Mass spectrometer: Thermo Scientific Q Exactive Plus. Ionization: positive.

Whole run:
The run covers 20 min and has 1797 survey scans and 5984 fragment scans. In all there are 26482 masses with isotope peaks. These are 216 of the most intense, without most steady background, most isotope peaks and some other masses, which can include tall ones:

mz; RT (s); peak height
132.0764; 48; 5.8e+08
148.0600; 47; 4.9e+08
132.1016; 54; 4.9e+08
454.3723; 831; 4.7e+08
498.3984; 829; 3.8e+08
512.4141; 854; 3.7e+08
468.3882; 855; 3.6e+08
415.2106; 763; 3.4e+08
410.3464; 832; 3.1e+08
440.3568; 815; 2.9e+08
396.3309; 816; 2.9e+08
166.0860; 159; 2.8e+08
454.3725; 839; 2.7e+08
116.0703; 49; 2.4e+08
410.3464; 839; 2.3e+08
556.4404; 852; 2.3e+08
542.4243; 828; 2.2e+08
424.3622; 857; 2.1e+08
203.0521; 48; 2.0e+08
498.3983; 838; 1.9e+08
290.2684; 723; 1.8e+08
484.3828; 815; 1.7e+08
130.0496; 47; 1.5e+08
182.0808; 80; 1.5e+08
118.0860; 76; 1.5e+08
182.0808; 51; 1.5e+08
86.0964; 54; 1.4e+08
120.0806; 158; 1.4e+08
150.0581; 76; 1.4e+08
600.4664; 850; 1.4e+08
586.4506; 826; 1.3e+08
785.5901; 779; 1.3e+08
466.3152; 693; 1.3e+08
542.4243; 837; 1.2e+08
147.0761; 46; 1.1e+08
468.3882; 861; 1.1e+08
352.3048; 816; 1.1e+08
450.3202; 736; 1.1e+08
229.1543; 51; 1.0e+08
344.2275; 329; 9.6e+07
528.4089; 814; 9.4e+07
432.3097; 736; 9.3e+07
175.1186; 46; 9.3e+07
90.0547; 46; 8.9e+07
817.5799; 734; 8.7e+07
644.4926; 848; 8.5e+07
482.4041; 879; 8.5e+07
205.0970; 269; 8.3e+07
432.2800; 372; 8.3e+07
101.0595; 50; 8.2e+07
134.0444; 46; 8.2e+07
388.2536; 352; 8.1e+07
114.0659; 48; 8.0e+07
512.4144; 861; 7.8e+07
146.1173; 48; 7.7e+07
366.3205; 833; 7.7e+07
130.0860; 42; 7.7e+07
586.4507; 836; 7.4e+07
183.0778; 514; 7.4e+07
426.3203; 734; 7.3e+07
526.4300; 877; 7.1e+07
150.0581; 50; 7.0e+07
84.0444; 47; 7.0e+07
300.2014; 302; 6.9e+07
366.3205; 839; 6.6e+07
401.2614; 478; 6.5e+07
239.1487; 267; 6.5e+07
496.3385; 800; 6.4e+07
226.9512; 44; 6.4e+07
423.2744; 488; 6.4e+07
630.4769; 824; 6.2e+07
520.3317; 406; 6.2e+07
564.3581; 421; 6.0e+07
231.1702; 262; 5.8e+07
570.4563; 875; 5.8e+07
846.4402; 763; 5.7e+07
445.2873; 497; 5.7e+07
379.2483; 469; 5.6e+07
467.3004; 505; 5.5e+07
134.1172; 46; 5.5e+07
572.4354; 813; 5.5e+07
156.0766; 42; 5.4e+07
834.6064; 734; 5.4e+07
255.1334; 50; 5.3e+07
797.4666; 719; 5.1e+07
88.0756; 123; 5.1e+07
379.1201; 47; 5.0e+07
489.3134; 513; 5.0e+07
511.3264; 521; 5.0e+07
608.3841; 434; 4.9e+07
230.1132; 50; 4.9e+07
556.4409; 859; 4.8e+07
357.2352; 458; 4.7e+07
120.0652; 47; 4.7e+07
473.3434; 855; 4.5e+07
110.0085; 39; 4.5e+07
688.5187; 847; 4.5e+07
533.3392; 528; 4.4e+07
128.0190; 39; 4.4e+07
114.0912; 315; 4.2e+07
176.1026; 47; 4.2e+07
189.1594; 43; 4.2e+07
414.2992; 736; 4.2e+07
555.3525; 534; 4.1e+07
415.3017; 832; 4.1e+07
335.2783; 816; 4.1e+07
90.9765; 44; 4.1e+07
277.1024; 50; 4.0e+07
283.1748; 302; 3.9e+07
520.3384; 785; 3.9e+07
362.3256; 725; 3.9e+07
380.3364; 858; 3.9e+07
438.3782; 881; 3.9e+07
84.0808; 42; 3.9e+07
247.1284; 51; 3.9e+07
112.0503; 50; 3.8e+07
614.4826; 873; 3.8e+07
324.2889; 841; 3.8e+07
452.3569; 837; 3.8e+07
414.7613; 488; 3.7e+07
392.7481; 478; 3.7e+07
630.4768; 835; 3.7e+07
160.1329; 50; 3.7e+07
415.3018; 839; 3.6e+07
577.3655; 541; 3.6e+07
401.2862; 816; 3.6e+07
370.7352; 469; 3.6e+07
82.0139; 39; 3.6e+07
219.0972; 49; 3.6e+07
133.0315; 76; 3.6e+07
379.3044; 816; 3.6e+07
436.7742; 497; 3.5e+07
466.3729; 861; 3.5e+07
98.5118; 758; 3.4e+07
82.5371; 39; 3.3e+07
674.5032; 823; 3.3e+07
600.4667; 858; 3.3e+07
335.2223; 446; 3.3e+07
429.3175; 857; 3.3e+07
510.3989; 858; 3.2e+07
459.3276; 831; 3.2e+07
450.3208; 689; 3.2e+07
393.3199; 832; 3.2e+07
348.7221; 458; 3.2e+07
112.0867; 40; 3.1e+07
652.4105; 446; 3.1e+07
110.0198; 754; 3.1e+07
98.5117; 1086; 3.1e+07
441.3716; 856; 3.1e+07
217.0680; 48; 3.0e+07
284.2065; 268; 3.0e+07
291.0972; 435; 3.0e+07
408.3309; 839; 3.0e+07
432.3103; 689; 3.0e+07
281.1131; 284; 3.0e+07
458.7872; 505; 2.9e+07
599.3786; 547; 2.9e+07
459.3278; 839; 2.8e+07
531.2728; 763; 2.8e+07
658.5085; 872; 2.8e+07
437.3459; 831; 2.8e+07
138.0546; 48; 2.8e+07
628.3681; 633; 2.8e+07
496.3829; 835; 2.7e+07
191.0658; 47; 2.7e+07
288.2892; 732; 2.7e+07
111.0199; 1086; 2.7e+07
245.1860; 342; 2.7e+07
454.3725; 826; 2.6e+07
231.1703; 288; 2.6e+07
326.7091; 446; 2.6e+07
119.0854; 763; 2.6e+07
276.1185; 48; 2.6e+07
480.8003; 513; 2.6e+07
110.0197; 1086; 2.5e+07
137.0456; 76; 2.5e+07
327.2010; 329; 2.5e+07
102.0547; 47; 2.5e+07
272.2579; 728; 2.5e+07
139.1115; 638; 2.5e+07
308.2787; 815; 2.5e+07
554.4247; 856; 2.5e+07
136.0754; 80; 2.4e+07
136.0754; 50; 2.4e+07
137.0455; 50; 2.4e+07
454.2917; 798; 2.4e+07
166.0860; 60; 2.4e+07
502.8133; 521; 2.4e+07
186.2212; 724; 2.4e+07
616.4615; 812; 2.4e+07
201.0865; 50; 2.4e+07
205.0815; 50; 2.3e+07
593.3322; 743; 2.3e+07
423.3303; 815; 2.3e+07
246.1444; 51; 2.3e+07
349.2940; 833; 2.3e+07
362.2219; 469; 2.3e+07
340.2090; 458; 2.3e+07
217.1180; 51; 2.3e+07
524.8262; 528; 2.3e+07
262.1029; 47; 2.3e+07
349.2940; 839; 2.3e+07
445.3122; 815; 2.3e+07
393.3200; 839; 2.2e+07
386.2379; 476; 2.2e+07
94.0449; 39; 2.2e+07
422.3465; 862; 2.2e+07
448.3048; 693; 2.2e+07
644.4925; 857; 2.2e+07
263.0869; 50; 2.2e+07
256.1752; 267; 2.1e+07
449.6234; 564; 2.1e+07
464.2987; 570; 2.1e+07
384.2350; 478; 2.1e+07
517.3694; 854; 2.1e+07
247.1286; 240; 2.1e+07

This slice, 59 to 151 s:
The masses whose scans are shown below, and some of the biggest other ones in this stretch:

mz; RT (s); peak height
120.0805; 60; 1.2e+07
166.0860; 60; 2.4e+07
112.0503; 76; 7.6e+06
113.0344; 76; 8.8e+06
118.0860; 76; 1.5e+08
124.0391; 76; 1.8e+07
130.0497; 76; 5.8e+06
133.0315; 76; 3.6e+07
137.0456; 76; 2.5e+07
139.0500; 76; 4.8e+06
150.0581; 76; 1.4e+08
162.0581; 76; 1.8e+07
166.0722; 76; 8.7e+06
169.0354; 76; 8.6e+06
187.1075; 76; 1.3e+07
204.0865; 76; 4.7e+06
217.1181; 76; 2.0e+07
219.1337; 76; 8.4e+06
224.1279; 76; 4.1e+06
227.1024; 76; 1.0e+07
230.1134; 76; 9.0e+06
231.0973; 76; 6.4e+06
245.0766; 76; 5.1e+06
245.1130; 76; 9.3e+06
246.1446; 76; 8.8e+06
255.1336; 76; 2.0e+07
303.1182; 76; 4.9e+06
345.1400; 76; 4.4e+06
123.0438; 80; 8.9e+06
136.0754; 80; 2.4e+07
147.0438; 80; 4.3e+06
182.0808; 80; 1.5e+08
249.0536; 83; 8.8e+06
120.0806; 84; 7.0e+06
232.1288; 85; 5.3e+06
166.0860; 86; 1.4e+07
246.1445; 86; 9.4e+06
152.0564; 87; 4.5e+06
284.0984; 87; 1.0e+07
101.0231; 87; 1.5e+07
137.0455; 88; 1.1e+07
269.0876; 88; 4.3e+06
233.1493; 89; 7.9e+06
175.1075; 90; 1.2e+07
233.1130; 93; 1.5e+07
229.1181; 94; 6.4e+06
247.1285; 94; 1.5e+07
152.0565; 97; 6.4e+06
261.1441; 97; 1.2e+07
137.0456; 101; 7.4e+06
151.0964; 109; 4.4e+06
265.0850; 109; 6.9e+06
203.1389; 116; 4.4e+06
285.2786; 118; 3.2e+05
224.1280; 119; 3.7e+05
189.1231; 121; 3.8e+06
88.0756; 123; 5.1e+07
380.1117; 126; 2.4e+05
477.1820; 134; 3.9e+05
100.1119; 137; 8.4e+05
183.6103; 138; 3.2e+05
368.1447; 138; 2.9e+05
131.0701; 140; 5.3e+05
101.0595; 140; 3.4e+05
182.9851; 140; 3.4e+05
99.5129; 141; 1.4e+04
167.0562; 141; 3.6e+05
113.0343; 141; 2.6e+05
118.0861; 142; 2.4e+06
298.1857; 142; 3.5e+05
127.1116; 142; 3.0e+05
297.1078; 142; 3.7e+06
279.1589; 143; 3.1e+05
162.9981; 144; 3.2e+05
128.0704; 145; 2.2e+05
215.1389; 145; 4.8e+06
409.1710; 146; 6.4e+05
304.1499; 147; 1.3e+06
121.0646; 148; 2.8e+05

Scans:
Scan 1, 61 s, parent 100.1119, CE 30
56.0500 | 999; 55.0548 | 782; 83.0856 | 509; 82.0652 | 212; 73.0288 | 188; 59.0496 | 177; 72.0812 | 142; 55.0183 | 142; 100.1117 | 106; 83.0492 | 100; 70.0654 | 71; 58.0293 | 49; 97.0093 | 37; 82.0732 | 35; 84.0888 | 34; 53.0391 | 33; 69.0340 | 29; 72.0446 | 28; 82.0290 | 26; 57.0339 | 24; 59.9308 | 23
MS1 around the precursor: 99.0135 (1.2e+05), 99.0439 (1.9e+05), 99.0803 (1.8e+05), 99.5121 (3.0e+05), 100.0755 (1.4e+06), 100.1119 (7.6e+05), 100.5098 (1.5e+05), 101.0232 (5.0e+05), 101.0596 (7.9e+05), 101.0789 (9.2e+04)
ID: Tentatively Cyclohexylamine, NC1CCCCC1 (C6H13N, [M+H]+). A better scan would help confirm this. Estimated probability 0.57. The spectrum may be mixed.
Possible structures for C6H13N [M+H]+ (probability):
- Cyclohexylamine, NC1CCCCC1 0.57
- not listed 0.43
Peak assignments:
- 55.0548 = C4H7+ loss of C2H7N
- 56.0500 = C3H6N+ loss of C3H8
- 70.0654 = C4H8N+ loss of C2H6
- 72.0812 = C4H10N+ loss of C2H4
- 83.0856 = C6H11+ loss of NH3
- 100.1117 = C6H14N+ (precursor)

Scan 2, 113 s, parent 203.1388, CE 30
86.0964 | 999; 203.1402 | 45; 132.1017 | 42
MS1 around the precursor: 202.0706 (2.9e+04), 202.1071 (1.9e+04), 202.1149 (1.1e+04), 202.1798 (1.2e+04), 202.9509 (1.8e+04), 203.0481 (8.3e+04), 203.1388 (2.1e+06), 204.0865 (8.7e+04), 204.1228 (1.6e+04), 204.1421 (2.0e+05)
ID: [M+H]+ of C9H18N2O3; a weak lead is Ala-Leu, CC(C)CC(NC(=O)C(C)N)C(=O)O or something close to it. Estimated probability 0.53.
Peak assignments:
- 86.0964 = C5H12N+
- 132.1017 = C6H14NO2+ loss of C3H5NO
- 203.1402 = C9H19N2O3+ (precursor)

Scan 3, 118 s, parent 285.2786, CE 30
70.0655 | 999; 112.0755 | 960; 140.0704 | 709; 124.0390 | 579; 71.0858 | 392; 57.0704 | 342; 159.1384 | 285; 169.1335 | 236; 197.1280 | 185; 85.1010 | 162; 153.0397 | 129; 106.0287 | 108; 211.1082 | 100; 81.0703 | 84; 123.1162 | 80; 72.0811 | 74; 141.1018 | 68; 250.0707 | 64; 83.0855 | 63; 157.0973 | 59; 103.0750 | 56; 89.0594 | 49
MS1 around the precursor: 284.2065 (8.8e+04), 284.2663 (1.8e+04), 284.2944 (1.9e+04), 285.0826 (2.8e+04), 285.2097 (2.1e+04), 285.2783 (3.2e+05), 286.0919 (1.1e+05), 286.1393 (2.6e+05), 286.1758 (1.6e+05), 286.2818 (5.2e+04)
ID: By mass alone: 159.1384 C9H19O2+, 85.1010 C6H13+, 83.0855 C6H11+, 81.0703 C6H9+, 72.0811 C4H10N+, 71.0858 C5H11+, 70.0655 C4H8N+, 57.0704 C4H9+. Formula: undetermined. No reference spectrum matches.

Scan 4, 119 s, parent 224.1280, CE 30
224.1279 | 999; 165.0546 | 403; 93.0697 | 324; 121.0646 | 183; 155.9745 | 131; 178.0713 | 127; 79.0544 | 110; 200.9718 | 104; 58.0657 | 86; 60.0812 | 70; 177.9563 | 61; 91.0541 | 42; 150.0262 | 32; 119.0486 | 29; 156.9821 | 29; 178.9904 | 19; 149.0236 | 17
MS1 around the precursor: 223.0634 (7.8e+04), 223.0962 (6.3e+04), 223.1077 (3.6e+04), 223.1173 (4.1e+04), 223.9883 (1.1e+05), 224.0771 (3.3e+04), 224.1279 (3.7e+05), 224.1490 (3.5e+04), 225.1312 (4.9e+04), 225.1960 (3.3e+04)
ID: The ion is C12H18NO3+. Estimated probability 1.00.
Peak assignments:
- 58.0657 = C3H8N+
- 60.0812 = C3H10N+
- 79.0544 = C6H7+
- 91.0541 = C7H7+
- 93.0697 = C7H9+
- 119.0486 = C8H7O+
- 121.0646 = C8H9O+
- 165.0546 = C9H9O3+ loss of C3H9N
- 224.1279 = C12H18NO3+ (precursor)

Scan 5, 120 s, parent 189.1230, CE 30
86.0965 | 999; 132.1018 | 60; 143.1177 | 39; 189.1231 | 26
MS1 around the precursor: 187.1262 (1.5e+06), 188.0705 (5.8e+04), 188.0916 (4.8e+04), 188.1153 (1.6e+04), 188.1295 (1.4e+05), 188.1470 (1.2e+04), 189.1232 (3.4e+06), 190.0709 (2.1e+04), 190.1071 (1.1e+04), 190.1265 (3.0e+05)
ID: C8H17N2O3+; most likely C8H16N2O3 as [M+H]+. No structure assigned. Estimated probability 0.81.
Possible structures for C8H16N2O3 [M+H]+ (probability):
- Gly-Leu, CC(C)CC(NC(=O)CN)C(=O)O 0.34
- Gly-Ile, CCC(C)C(NC(=O)CN)C(=O)O 0.04
- not listed 0.62
Peak assignments:
- 86.0965 = C5H12N+
- 132.1018 = C6H14NO2+ loss of C2H3NO
- 189.1231 = C8H17N2O3+ (precursor)

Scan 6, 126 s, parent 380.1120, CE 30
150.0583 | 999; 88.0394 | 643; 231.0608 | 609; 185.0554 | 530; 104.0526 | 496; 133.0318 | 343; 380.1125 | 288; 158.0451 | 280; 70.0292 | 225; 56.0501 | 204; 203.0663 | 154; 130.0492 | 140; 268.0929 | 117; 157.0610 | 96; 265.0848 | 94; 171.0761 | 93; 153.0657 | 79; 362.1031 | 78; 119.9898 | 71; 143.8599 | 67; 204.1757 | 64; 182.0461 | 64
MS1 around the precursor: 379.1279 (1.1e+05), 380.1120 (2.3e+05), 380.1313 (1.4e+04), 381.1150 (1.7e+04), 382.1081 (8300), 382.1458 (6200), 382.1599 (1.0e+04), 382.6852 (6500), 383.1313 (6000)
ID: [M+H]+ of C13H21N3O8S; a weak lead is Met-Asp-Asp, CSCCC(N)C(=O)NC(CC(=O)O)C(=O)NC(CC(=O)O)C(=O)O or something close to it. Estimated probability 0.51.
Peak assignments:
- 56.0501 = C3H6N+
- 70.0292 = C3H4NO+
- 88.0394 = C3H6NO2+
- 104.0526 = C4H10NS+
- 130.0492 = C5H8NO3+
- 133.0318 = C5H9O2S+
- 150.0583 = C5H12NO2S+
- 153.0657 = C7H9N2O2+
- 157.0610 = C6H9N2O3+
- 158.0451 = C6H8NO4+
- 171.0761 = C7H11N2O3+
- 185.0554 = C7H9N2O4+
- 203.0663 = C7H11N2O5+
- 231.0608 = C8H11N2O6+
- 265.0848 = C9H17N2O5S+
- 268.0929 = C11H14N3O5+
- 380.1125 = C13H22N3O8S+ (precursor)

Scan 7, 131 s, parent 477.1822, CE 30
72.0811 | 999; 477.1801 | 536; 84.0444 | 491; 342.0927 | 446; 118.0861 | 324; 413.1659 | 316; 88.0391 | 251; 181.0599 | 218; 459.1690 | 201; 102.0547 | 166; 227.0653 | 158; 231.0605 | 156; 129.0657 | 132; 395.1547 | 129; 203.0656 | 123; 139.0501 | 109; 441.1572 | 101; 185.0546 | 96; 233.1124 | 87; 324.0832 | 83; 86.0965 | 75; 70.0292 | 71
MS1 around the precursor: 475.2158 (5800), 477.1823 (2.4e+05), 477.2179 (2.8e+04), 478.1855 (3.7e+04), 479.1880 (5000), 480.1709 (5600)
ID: Tentative composition C18H29N4O11+. Estimated probability 0.79.
Peak assignments:
- 70.0292 = C3H4NO+
- 72.0811 = C4H10N+
- 84.0444 = C4H6NO+
- 86.0965 = C5H12N+
- 88.0391 = C3H6NO2+
- 102.0547 = C4H8NO2+
- 118.0861 = C5H12NO2+
- 129.0657 = C5H9N2O2+
- 139.0501 = C6H7N2O2+
- 181.0599 = C8H9N2O3+
- 185.0546 = C7H9N2O4+
- 203.0656 = C7H11N2O5+
- 227.0653 = C9H11N2O5+
- 231.0605 = C8H11N2O6+
- 233.1124 = C9H17N2O5+
- 342.0927 = C13H16N3O8+
- 413.1659 = C17H25N4O8+ loss of CH2O2 + H2O
- 477.1801 = C18H29N4O11+ (precursor)

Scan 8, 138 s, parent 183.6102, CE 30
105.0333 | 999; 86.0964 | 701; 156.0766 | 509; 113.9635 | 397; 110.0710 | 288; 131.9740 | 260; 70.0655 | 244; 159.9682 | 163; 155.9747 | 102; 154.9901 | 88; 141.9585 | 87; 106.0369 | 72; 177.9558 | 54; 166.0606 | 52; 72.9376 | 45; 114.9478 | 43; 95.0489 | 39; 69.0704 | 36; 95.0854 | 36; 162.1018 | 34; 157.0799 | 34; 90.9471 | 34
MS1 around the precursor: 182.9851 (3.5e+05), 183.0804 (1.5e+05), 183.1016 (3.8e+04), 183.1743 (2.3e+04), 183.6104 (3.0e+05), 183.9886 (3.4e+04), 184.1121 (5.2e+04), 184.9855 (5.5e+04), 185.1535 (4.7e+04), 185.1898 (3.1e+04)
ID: Formula: undetermined. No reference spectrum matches. The spectrum may be mixed.

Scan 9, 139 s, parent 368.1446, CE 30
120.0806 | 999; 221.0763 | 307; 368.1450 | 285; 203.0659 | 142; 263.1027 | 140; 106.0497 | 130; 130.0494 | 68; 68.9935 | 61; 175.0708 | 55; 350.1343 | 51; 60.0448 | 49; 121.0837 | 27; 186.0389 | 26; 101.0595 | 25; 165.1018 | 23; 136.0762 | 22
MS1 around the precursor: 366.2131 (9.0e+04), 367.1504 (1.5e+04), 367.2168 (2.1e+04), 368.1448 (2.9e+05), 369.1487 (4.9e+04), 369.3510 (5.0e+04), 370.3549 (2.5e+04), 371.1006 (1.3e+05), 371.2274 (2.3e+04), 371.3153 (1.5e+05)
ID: C16H22N3O7+; most likely C16H21N3O7 as [M+H]+. No structure assigned. Estimated probability 1.00.
Possible structures for C16H21N3O7 [M+H]+ (probability):
- Phe-Asp-Ser, NC(Cc1ccccc1)C(=O)NC(CC(=O)O)C(=O)NC(CO)C(=O)O 0.26
- NC(Cc1ccccc1)C(=O)NC(CC(=O)NC(CO)C(=O)O)C(=O)O (in silico) 0.07
- not listed 0.67
Peak assignments:
- 60.0448 = C2H6NO+
- 106.0497 = C3H8NO3+
- 120.0806 = C8H10N+
- 130.0494 = C5H8NO3+
- 175.0708 = C6H11N2O4+
- 203.0659 = C7H11N2O5+
- 221.0763 = C7H13N2O6+
- 263.1027 = C13H15N2O4+
- 350.1343 = C16H20N3O6+ loss of H2O
- 368.1450 = C16H22N3O7+ (precursor)

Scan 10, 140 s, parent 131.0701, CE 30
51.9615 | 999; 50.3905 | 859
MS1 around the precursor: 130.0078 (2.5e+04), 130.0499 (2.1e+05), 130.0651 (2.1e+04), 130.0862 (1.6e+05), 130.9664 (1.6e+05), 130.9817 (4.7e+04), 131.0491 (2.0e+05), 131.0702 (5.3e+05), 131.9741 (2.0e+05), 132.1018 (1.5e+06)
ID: Tentative composition C6H11O3+. A better scan would help confirm this. Some main peaks are unassigned, so the spectrum may be mixed.

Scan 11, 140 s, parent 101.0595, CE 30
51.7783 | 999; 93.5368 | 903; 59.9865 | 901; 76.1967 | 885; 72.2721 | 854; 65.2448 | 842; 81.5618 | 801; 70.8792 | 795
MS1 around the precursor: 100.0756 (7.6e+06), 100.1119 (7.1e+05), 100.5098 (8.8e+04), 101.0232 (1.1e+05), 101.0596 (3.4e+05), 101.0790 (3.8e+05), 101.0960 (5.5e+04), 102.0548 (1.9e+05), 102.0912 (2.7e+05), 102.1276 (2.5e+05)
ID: Tentative composition C5H9O2+. This ion alone may not settle the call. Some main peaks are unassigned, so the spectrum may be mixed. The spectrum may be mixed.

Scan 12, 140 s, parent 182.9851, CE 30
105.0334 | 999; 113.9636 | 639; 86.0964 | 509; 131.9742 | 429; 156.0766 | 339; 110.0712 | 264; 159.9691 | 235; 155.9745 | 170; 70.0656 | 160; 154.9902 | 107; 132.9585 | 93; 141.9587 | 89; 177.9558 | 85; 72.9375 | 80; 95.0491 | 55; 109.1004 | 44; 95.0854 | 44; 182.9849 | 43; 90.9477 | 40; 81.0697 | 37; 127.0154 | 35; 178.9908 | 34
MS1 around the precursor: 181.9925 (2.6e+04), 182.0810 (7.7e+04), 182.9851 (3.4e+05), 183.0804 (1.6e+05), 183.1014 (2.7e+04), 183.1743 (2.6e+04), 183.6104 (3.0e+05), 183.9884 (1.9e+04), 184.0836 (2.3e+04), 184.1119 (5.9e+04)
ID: Likely inorganic or metal-containing ion. Estimated probability 0.80. The spectrum may be mixed.

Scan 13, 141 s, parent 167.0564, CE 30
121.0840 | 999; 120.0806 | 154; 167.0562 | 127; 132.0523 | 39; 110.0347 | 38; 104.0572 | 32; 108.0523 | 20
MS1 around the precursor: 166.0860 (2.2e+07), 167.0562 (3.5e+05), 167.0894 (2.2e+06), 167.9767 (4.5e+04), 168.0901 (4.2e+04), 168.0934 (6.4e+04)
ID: The ion is C6H7N4O2+. A better scan would help confirm this. Some main peaks are unassigned, so the spectrum may be mixed. The spectrum may be mixed.

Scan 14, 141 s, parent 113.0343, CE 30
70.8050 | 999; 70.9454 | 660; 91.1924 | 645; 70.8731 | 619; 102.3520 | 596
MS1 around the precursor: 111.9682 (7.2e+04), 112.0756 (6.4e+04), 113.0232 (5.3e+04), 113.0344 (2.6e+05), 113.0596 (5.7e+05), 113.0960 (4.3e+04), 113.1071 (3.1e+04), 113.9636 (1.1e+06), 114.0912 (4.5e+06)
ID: Tentative composition C4H5N2O2+. A better scan would help confirm this. Some main peaks are unassigned, so the spectrum may be mixed. The spectrum may be mixed.

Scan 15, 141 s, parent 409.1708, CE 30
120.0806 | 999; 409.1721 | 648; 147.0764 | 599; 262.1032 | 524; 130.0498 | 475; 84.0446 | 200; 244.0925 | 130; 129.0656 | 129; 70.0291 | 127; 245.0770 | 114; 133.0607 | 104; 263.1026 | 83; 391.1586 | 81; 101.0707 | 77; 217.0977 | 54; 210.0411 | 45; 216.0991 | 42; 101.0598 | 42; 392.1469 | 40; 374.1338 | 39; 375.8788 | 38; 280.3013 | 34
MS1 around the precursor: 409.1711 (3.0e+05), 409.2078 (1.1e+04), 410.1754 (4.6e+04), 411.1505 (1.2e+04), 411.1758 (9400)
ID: [M+H]+ of C18H24N4O7; a weak lead is Phe-Asp-Gln, NC(=O)CCC(NC(=O)C(CC(=O)O)NC(=O)C(N)Cc1ccccc1)C(=O)O or something close to it. Estimated probability 0.52.
Possible structures for C18H24N4O7 [M+H]+ (probability):
- Phe-Asp-Gln, NC(=O)CCC(NC(=O)C(CC(=O)O)NC(=O)C(N)Cc1ccccc1)C(=O)O 0.41
- not listed 0.59
Peak assignments:
- 70.0291 = C3H4NO+
- 84.0446 = C4H6NO+
- 101.0598 = C5H9O2+
- 101.0707 = C4H9N2O+
- 120.0806 = C8H10N+
- 129.0656 = C5H9N2O2+
- 130.0498 = C5H8NO3+
- 133.0607 = C4H9N2O3+
- 147.0764 = C5H11N2O3+
- 217.0977 = C12H13N2O2+
- 244.0925 = C9H14N3O5+
- 245.0770 = C9H13N2O6+
- 262.1032 = C9H16N3O6+
- 263.1026 = C13H15N2O4+
- 409.1721 = C18H25N4O7+ (precursor)

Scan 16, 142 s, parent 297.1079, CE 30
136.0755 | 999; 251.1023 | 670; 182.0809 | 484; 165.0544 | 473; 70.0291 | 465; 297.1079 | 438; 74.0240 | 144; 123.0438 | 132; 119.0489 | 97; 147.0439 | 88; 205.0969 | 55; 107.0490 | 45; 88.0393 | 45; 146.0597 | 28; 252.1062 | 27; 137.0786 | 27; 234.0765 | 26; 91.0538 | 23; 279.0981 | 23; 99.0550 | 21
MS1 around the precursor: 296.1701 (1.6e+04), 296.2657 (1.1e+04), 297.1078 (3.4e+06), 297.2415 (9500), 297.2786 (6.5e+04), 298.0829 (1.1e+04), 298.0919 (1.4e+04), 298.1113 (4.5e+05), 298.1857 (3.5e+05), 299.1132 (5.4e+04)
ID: Tentatively NC(CC(=O)NC(Cc1ccc(O)cc1)C(=O)O)C(=O)O (C13H16N2O6, [M+H]+). Estimated probability 0.62.
Possible structures for C13H16N2O6 [M+H]+ (probability):
- NC(CC(=O)NC(Cc1ccc(O)cc1)C(=O)O)C(=O)O 0.62
- Aspartyltyrosine, NC(CC(=O)O)C(=O)NC(Cc1ccc(O)cc1)C(=O)O 0.09
- not listed 0.29
Peak assignments:
- 70.0291 = C3H4NO+
- 74.0240 = C2H4NO2+
- 88.0393 = C3H6NO2+
- 107.0490 = C7H7O+
- 119.0489 = C8H7O+
- 123.0438 = C7H7O2+
- 136.0755 = C8H10NO+
- 147.0439 = C9H7O2+
- 165.0544 = C9H9O3+
- 182.0809 = C9H12NO3+
- 205.0969 = C11H13N2O2+ loss of C2H4O4
- 251.1023 = C12H15N2O4+ loss of CH2O2
- 297.1079 = C13H17N2O6+ (precursor)

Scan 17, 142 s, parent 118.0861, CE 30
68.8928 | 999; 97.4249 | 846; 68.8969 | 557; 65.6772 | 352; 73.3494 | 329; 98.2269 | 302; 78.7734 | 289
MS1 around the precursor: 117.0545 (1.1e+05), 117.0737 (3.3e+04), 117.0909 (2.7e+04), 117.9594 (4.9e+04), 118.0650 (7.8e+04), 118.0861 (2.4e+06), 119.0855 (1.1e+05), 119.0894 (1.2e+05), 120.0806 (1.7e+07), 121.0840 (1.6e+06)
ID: Tentative composition C5H12NO2+. May be an in-source fragment. Some main peaks are unassigned, so the spectrum may be mixed.

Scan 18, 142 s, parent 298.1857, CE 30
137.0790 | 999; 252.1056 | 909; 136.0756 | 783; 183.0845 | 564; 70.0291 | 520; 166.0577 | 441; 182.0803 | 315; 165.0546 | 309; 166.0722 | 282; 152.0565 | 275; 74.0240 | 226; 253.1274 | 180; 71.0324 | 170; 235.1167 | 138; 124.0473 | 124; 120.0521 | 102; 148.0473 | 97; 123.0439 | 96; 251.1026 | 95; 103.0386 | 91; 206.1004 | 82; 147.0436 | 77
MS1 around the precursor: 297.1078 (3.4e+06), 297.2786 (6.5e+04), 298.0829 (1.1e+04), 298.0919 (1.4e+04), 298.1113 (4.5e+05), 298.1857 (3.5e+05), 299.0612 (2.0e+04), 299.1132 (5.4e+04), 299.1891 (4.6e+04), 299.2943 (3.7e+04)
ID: By mass alone: 166.0722 C6H8N5O+, 74.0240 C2H4NO2+, 70.0291 C3H4NO+. Formula: undetermined. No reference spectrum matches. The spectrum may be mixed.

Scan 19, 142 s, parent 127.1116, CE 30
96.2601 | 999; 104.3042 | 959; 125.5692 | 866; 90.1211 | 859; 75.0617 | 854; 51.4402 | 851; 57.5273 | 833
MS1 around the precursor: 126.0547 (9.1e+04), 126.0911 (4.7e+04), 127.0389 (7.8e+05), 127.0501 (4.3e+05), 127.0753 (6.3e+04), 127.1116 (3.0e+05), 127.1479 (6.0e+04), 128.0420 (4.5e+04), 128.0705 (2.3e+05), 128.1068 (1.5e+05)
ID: Tentative composition C8H15O+. A better scan would help confirm this. Some main peaks are unassigned, so the spectrum may be mixed. The spectrum may be mixed.

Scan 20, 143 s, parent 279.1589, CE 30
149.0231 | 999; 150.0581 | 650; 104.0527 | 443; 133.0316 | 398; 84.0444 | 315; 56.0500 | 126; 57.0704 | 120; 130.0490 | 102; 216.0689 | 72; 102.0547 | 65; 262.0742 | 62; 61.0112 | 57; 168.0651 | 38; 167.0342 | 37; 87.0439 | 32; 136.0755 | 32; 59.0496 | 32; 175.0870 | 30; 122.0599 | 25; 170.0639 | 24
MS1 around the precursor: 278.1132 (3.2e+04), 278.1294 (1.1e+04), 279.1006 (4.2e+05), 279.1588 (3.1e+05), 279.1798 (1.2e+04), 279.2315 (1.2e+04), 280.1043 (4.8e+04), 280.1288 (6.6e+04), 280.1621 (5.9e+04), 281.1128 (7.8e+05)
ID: Likely Dibutyl phthalate, CCCCOC(=O)c1ccccc1C(=O)OCCCC or a close isomer (C16H22O4, [M+H]+). Some main peaks are unassigned, so the spectrum may be mixed. The spectrum may be mixed.

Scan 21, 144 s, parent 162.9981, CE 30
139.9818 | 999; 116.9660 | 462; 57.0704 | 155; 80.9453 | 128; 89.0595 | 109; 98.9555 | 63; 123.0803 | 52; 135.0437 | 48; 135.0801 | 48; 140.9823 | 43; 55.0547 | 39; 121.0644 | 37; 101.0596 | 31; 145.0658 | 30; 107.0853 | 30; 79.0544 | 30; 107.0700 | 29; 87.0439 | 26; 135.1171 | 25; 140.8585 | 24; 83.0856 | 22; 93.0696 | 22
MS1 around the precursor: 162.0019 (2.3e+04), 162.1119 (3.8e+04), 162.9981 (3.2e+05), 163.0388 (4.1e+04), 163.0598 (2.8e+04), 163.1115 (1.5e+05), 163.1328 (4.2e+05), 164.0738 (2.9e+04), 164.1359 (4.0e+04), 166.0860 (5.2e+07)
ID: Likely inorganic or metal-containing ion. Estimated probability 0.80. The spectrum may be mixed.

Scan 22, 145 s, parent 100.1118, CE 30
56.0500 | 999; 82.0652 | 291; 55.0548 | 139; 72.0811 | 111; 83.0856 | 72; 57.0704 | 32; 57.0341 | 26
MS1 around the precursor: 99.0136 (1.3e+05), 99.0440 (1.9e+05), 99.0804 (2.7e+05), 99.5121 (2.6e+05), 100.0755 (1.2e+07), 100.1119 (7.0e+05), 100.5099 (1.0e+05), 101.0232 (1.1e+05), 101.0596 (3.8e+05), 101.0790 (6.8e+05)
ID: C6H14N+; most likely C6H13N as [M+H]+. No structure assigned. Estimated probability 1.00.
Possible structures for C6H13N [M+H]+ (probability):
- Cyclohexylamine, NC1CCCCC1 0.21
- 4-Methylpiperidine, CC1CCNCC1 0.08
- Hexamethyleneimine, C1CCCNCC1 0.03
- not listed 0.68
Peak assignments:
- 55.0548 = C4H7+ loss of C2H7N
- 56.0500 = C3H6N+ loss of C3H8
- 72.0811 = C4H10N+ loss of C2H4
- 83.0856 = C6H11+ loss of NH3

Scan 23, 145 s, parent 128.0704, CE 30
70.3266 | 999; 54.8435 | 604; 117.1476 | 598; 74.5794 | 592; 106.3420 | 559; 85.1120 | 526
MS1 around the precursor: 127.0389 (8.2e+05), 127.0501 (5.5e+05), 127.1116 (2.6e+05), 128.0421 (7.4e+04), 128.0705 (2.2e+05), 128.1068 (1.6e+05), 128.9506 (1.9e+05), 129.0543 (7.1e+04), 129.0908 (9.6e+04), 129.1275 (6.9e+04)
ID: Tentative composition C6H10NO2+. A better scan would help confirm this. Some main peaks are unassigned, so the spectrum may be mixed. The spectrum may be mixed.

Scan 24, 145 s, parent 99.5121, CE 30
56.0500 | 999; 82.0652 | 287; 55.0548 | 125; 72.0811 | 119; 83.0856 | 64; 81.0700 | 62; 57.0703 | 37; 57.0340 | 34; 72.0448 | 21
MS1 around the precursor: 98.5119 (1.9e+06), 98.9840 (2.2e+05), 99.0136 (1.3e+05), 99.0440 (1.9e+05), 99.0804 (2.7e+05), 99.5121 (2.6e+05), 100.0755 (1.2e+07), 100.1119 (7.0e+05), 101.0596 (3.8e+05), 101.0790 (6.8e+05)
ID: Formula: undetermined. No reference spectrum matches. The spectrum may be mixed.

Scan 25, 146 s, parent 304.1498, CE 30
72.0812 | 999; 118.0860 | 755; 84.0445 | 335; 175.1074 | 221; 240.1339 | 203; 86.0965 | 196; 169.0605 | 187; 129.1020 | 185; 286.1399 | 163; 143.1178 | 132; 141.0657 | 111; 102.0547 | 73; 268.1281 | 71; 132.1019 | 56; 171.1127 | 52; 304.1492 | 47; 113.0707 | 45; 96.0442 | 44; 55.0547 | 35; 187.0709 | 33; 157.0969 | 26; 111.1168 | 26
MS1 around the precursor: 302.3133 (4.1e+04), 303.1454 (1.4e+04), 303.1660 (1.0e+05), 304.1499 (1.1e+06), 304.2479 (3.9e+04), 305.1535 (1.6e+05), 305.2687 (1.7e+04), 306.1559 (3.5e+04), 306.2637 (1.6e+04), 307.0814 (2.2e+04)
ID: [M+H]+ of C12H21N3O6; a weak lead is Glu-Gly-Val, CC(C)C(NC(=O)CNC(=O)C(N)CCC(=O)O)C(=O)O or something close to it. Estimated probability 0.51.
Possible structures for C12H21N3O6 [M+H]+ (probability):
- Glu-Gly-Val, CC(C)C(NC(=O)CNC(=O)C(N)CCC(=O)O)C(=O)O 0.41
- not listed 0.59
Peak assignments:
- 72.0812 = C4H10N+
- 84.0445 = C4H6NO+
- 86.0965 = C5H12N+
- 96.0442 = C5H6NO+
- 102.0547 = C4H8NO2+
- 113.0707 = C5H9N2O+
- 118.0860 = C5H12NO2+
- 129.1020 = C6H13N2O+
- 132.1019 = C6H14NO2+
- 141.0657 = C6H9N2O2+
- 143.1178 = C7H15N2O+
- 169.0605 = C7H9N2O3+
- 171.1127 = C8H15N2O2+
- 175.1074 = C7H15N2O3+
- 240.1339 = C11H18N3O3+ loss of CH2O2 + H2O
- 268.1281 = C12H18N3O4+ loss of 2 H2O
- 286.1399 = C12H20N3O5+ loss of H2O
- 304.1492 = C12H22N3O6+ (precursor)

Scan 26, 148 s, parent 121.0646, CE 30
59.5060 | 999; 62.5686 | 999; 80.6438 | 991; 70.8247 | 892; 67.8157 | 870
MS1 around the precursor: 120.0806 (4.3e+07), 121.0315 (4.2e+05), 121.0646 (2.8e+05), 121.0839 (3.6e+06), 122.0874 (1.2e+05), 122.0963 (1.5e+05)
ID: Tentative composition C8H9O+. May be an in-source fragment. Some main peaks are unassigned, so the spectrum may be mixed. The spectrum may be mixed.

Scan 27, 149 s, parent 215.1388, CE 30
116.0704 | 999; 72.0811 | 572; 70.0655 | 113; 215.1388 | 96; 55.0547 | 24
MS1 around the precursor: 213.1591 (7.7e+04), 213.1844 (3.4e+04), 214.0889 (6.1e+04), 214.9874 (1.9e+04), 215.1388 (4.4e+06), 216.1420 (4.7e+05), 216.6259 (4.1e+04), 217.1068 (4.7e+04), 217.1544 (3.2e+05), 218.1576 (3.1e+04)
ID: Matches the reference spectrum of Valylproline. Formula C10H18N2O3, ion [M+H]+, structure CC(C)C(N)C(=O)N1CCCC1C(=O)O.
Peak assignments:
- 55.0547 = C4H7+
- 70.0655 = C4H8N+ pyrrolinium (proline/pyrrolidine immonium)
- 72.0811 = C4H10N+ valine immonium
- 116.0704 = C5H10NO2+ loss of C5H9NO
- 215.1388 = C10H19N2O3+ (precursor)

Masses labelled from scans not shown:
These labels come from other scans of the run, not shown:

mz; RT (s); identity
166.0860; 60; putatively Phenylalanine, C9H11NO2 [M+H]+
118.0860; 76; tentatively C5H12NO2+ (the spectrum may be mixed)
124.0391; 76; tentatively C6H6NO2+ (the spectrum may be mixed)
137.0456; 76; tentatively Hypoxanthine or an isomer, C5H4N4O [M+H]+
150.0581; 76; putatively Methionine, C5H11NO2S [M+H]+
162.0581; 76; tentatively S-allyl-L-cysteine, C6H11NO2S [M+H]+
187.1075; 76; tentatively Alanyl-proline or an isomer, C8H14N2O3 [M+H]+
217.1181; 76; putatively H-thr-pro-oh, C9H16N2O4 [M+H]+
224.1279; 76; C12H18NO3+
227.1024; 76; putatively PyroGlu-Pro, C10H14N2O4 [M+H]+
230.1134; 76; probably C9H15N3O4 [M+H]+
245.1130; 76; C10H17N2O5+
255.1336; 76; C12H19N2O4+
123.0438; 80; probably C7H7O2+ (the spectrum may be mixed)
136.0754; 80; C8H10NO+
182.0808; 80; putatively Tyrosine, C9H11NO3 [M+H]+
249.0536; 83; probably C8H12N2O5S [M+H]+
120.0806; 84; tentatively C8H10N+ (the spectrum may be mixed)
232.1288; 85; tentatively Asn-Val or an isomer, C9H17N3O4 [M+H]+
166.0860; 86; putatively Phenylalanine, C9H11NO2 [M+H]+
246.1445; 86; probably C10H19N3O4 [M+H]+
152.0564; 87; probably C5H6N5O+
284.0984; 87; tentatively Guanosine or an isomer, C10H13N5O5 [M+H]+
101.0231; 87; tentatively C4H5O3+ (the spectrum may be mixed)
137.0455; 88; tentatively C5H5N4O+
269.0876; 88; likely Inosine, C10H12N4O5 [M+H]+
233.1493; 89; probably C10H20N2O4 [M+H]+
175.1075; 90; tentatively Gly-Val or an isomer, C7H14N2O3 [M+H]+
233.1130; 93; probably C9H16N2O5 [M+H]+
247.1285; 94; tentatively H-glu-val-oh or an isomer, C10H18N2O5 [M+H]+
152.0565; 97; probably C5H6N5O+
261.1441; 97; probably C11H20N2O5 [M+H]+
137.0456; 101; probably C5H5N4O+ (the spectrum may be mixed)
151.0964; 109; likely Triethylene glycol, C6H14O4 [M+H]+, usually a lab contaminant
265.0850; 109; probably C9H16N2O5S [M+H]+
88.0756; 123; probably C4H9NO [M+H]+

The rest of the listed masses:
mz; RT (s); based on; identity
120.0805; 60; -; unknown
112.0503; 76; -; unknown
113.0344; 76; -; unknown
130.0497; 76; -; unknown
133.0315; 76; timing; probably [M+H-NH3]+ of the molecule that gives 150.0581 (putatively Methionine)
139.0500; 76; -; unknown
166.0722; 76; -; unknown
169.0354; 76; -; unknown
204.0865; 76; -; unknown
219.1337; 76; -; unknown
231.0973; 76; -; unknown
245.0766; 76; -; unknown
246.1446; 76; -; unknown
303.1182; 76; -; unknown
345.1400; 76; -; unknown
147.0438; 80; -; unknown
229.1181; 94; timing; probably [M+H-H2O]+ of the molecule that gives 247.1285 (tentatively H-glu-val-oh or an isomer)
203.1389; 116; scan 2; tentatively Ala-Leu or an isomer, C9H18N2O3 [M+H]+
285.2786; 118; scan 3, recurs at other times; unknown (perhaps background, or a peak's tail)
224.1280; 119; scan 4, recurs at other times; C12H18NO3+ (perhaps background, or a peak's tail)
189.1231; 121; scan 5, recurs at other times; probably C8H16N2O3 [M+H]+ (perhaps background, or a peak's tail)
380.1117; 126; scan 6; tentatively Met-Asp-Asp or an isomer, C13H21N3O8S [M+H]+
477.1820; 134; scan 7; tentatively C18H29N4O11+
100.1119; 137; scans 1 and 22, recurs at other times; tentatively Cyclohexylamine, C6H13N [M+H]+ (the spectrum may be mixed), usually a lab contaminant (perhaps background, or a peak's tail)
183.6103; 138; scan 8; unknown
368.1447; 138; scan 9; probably C16H21N3O7 [M+H]+
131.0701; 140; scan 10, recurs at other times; tentatively C6H11O3+ (the spectrum may be mixed) (perhaps background, or a peak's tail)
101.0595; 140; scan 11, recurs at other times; tentatively C5H9O2+ (the spectrum may be mixed) (perhaps background, or a peak's tail)
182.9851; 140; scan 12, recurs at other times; probably an inorganic or metal-containing ion (perhaps background, or a peak's tail)
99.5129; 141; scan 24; unknown
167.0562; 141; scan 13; probably C6H7N4O2+ (the spectrum may be mixed)
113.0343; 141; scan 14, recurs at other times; tentatively C4H5N2O2+ (the spectrum may be mixed) (perhaps background, or a peak's tail)
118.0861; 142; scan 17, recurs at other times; tentatively C5H12NO2+ (the spectrum may be mixed) (perhaps background, or a peak's tail)
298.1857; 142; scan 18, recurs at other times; unknown (perhaps background, or a peak's tail)
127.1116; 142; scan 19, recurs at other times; tentatively C8H15O+ (the spectrum may be mixed) (perhaps background, or a peak's tail)
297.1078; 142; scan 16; tentatively NC(CC(=O)NC(Cc1ccc(O)cc1)C(=O)O)C(=O)O, C13H16N2O6 [M+H]+
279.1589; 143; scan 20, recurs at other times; likely Dibutyl phthalate or an isomer, C16H22O4 [M+H]+ (the spectrum may be mixed), usually a lab contaminant (perhaps background, or a peak's tail)
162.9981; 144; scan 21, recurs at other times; probably an inorganic or metal-containing ion (perhaps background, or a peak's tail)
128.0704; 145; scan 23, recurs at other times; tentatively C6H10NO2+ (the spectrum may be mixed) (perhaps background, or a peak's tail)
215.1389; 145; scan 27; putatively Valylproline, C10H18N2O3 [M+H]+
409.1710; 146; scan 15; tentatively Phe-Asp-Gln or an isomer, C18H24N4O7 [M+H]+
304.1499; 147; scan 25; tentatively Glu-Gly-Val or an isomer, C12H21N3O6 [M+H]+
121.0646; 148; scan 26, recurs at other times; tentatively C8H9O+ (the spectrum may be mixed) (perhaps background, or a peak's tail)

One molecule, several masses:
- At 76 s, 2 masses probably come from one molecule, putatively Methionine (C5H11NO2S): 150.0581 [M+H]+ and 133.0315 [M+H-NH3]+.
- At 94 s, 2 masses probably come from one molecule, tentatively H-glu-val-oh or an isomer (C10H18N2O5): 247.1285 [M+H]+ and 229.1181 [M+H-H2O]+.